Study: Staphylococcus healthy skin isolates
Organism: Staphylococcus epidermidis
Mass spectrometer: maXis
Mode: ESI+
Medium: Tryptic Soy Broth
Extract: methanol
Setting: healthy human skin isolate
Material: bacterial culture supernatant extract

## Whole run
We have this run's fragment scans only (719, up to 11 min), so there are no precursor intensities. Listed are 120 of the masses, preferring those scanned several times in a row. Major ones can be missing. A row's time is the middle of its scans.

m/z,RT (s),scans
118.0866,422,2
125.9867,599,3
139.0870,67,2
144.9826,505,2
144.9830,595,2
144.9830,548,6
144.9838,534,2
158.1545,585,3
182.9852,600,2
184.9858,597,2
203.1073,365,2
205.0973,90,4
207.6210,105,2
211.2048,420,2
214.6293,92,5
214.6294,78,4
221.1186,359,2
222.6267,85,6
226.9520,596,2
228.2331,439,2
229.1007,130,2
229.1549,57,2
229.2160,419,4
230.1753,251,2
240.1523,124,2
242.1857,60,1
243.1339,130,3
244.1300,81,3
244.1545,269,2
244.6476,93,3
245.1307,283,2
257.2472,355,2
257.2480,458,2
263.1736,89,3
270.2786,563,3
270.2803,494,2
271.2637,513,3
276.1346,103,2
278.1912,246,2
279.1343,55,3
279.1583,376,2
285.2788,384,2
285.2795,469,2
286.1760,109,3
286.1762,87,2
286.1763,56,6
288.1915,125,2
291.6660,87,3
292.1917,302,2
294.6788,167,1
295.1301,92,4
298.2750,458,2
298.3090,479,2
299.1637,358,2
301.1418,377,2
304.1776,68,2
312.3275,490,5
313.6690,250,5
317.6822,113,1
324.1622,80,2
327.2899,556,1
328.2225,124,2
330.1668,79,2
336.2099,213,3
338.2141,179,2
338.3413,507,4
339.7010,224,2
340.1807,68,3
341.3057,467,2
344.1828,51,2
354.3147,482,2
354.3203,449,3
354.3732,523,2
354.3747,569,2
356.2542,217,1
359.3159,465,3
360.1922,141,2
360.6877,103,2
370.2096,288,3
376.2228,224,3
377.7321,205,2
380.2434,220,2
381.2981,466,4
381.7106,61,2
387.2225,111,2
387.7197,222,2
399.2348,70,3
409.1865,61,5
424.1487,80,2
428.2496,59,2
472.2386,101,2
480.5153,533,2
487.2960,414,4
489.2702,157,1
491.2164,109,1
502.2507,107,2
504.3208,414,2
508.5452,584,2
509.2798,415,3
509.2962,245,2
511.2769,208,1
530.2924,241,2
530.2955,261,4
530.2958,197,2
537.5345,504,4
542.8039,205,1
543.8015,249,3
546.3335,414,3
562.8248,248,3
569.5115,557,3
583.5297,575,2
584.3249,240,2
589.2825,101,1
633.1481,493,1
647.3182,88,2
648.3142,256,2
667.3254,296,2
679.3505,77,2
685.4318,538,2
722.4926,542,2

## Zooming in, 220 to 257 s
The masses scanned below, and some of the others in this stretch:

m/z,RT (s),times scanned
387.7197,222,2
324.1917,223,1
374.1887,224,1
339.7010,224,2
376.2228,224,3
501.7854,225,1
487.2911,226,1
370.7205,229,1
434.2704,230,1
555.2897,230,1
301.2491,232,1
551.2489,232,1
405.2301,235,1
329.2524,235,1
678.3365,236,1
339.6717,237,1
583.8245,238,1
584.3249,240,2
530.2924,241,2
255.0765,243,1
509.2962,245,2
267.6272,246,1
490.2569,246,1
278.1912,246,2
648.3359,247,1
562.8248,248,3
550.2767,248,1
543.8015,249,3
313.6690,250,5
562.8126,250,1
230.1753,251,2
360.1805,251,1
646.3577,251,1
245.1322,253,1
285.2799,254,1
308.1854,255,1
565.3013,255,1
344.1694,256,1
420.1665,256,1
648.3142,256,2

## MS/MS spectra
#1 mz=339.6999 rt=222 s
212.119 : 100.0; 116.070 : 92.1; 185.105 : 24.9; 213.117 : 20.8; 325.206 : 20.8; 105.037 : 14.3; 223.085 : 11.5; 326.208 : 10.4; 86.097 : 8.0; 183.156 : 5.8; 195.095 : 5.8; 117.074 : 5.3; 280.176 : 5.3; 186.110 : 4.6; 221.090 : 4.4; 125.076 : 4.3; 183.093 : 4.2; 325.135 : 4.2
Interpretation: Low-mass fragments fit 116.070 C5H10NO2+, 86.097 C5H12N+. No formula scored well. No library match.

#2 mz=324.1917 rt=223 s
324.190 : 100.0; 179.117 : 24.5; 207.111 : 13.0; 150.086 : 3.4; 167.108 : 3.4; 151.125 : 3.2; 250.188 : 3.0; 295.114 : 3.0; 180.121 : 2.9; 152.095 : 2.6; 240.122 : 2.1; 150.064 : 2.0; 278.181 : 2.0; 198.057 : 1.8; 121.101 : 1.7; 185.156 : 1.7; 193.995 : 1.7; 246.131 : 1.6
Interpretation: The ion is C16H26N3O4+. This scan alone may not settle the call.
Annotated peaks:
  324.190: precursor
  240.122: C12H18NO4+
  207.111: C11H15N2O2+
  185.156: C11H21O2+
  179.117: C10H15N2O+
  167.108: C10H15O2+
  150.086: C4H12N3O3+
  150.064: C7H8N3O+
  121.101: C9H13+

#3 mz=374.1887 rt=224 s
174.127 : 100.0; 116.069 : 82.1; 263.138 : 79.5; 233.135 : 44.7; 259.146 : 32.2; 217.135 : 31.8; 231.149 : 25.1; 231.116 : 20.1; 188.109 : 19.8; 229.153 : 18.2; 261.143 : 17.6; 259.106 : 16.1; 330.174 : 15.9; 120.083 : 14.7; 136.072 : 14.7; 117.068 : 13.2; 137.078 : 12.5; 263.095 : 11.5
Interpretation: Low-mass fragments fit 116.069 C5H10NO2+. No formula scored well. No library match.

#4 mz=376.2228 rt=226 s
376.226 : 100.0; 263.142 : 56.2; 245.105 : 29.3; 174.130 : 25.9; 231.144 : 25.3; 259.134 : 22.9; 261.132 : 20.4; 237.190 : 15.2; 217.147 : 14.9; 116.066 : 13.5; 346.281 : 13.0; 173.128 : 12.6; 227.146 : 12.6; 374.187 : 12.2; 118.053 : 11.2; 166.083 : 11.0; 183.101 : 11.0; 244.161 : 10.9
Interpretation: Tentative composition C20H30N3O4+. This scan alone may not settle the call.
Annotated peaks:
  376.226: precursor
  259.134: C16H19O3+
  245.105: C17H13N2+
  183.101: C10H15O3+
  174.130: C12H16N+
  173.128: C8H17N2O2+
  166.083: C4H12N3O4+

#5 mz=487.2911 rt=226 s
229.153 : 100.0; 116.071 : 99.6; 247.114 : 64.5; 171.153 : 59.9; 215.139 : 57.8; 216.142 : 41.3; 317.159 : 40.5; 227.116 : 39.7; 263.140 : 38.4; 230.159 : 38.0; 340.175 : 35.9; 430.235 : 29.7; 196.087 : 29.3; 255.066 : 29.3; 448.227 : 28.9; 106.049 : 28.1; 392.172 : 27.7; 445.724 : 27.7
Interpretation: Low-mass fragments fit 116.071 C5H10NO2+, 106.049 C3H8NO3+. No formula scored well. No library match.

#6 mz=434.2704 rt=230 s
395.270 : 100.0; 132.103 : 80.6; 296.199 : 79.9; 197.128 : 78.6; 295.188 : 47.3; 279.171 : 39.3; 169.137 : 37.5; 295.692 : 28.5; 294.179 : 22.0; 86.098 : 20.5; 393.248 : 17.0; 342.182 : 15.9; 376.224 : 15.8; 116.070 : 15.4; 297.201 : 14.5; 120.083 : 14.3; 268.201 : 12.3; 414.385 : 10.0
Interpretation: Low-mass fragments fit 132.103 C6H14NO2+, 116.070 C5H10NO2+, 86.098 C5H12N+. Often a marker: 86.098 (leucine or isoleucine immonium); isomers are possible. No formula scored well. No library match.

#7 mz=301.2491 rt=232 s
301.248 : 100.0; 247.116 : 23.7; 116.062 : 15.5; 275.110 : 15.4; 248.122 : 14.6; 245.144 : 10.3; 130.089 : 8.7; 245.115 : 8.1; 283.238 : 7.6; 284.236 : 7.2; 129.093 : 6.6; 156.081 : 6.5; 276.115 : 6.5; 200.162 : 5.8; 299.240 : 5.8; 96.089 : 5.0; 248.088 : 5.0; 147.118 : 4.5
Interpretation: Tentative composition C16H33N2O3+. This scan alone may not settle the call.

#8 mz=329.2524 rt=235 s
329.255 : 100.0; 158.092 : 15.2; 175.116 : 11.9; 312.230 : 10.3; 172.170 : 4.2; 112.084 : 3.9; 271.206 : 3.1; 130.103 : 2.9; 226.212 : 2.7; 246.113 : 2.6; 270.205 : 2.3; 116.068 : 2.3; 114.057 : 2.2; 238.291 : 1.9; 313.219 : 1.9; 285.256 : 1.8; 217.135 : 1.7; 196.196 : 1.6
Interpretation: Ion C16H33N4O3+, likely [M+H]+ of C16H32N4O3; structure open. This scan alone may not settle the call.
Annotated peaks:
  329.255: precursor
  313.219: C15H29N4O3+
  312.230: C16H30N3O3+
  270.205: C15H28NO3+
  172.170: C10H22NO+
  158.092: C6H12N3O2+
Candidates for C16H32N4O3 [M+H]+, with the chance of each:
  C10:0 N-Acyl Arginine, CCCCCCCCCC(=O)NC(CCCNC(=N)N)C(=O)O (in silico): 10%
  not listed: 90%

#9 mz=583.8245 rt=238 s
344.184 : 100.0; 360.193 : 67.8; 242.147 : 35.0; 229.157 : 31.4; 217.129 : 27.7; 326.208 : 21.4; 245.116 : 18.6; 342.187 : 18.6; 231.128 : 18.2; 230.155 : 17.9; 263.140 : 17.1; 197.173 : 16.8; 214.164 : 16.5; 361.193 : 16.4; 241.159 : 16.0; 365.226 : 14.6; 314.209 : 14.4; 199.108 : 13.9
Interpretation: No formula scored well. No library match.

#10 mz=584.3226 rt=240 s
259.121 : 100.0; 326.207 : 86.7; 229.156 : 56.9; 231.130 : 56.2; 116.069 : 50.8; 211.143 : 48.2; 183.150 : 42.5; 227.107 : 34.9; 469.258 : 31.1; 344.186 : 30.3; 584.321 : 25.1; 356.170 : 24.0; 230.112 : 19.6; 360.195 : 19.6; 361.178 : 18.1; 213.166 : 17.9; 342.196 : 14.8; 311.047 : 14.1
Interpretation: Low-mass fragments fit 116.069 C5H10NO2+. No formula scored well. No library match.

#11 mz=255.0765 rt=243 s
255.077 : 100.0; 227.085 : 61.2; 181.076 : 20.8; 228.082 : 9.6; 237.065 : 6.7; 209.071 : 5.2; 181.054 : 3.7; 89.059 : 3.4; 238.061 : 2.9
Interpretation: The ion is C14H11N2O3+. This scan alone may not settle the call.

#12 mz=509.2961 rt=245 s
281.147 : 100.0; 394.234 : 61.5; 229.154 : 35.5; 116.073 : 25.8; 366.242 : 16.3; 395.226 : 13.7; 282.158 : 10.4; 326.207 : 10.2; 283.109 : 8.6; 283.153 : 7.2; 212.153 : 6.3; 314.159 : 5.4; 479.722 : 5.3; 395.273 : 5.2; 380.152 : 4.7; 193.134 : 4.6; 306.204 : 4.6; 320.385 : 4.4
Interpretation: Candidate ion formulas, none certain: C30H41N2O5+ 0.16. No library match.

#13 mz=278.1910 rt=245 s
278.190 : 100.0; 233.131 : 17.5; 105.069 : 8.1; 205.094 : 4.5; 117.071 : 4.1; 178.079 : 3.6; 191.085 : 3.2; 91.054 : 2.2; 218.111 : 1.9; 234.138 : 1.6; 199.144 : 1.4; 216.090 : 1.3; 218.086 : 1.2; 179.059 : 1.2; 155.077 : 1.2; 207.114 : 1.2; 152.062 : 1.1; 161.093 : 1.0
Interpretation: The ion is C20H24N+. This scan alone may not settle the call.
Annotated peaks:
  278.190: precursor
  233.131: C18H17+
  207.114: C16H15+
  191.085: C15H11+
  117.071: C9H9+
  105.069: C8H9+
  91.054: C7H7+

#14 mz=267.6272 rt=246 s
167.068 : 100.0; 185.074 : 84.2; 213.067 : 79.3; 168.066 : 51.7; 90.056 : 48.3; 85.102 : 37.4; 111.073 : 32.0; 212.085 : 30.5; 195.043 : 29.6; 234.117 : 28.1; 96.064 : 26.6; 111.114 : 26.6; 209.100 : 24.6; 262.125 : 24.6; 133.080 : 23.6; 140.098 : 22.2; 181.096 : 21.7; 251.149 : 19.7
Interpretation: No formula scored well. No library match.

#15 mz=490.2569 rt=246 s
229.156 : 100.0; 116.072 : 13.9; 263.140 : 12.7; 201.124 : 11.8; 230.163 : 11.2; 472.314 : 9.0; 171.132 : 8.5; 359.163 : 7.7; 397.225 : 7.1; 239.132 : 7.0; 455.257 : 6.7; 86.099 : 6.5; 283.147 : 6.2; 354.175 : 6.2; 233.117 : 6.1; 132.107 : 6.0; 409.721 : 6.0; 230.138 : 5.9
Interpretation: Low-mass fragments fit 116.072 C5H10NO2+. No formula scored well. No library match.

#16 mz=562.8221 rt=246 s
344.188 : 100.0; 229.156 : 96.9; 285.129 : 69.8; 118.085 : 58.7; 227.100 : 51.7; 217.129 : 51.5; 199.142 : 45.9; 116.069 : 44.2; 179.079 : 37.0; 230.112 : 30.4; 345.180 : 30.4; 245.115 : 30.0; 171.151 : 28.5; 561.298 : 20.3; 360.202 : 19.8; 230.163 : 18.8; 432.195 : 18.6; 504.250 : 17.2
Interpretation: Low-mass fragments fit 118.085 C5H12NO2+, 116.069 C5H10NO2+. No formula scored well. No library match.

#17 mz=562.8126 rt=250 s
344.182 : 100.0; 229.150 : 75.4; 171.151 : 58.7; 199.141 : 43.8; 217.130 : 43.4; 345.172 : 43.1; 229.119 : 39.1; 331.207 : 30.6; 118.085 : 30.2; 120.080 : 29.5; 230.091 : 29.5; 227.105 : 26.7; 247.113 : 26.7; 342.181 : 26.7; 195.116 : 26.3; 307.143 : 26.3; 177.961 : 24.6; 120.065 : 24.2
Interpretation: Low-mass fragments fit 120.065 C4H10NO3+, 118.085 C5H12NO2+. No formula scored well. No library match.

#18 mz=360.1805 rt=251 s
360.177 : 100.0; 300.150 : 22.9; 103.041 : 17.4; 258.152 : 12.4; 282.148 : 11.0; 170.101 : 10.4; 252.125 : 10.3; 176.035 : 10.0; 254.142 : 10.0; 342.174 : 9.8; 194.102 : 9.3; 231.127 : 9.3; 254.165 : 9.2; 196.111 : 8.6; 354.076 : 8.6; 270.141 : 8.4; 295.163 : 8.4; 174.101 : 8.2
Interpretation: Tentative composition C20H26NO5+. This scan alone may not settle the call.

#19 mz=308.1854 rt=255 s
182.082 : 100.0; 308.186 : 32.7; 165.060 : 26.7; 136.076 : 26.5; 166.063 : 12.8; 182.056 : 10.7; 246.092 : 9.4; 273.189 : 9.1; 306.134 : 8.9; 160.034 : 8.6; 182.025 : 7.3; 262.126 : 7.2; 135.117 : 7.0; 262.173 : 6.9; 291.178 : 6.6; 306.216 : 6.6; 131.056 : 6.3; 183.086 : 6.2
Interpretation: [M+H]+ of C17H25NO4; a weak lead is Tyr-C8:0, CCCCCCCC(=O)NC(Cc1ccc(O)cc1)C(=O)O or something close to it.
Annotated peaks:
  308.186: precursor
  182.082: C9H12NO3+
  136.076: C8H10NO+
  135.117: C10H15+
Candidates for C17H25NO4 [M+H]+, with the chance of each:
  Tyr-C8:0, CCCCCCCC(=O)NC(Cc1ccc(O)cc1)C(=O)O: 13%
  CCCCCCCC(=O)NC(Cc1ccccc1O)C(=O)O (in silico): 3%
  not listed: 84%

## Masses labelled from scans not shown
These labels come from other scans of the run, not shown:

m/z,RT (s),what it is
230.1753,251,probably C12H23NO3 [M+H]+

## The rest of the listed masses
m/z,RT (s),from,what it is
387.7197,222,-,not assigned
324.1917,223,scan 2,probably C16H26N3O4+
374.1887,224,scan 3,not assigned
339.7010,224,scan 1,not assigned
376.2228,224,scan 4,tentatively C20H30N3O4+
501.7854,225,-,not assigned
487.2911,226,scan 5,not assigned
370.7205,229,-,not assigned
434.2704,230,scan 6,not assigned
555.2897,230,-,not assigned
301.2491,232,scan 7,tentatively C16H33N2O3+
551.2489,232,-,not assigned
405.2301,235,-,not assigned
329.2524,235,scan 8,probably C16H32N4O3 [M+H]+
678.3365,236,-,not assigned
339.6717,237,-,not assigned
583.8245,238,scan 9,not assigned
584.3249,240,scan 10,not assigned
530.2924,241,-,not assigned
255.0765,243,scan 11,probably C14H11N2O3+
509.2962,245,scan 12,not assigned
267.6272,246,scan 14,not assigned
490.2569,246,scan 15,not assigned
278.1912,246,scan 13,probably C20H24N+
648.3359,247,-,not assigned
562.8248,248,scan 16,not assigned
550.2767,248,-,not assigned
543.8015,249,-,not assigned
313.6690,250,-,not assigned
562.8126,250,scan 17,not assigned
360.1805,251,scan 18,tentatively C20H26NO5+
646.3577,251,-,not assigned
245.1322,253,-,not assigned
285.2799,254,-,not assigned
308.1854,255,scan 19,"tentatively Tyr-C8:0 or an isomer, C17H25NO4 [M+H]+"
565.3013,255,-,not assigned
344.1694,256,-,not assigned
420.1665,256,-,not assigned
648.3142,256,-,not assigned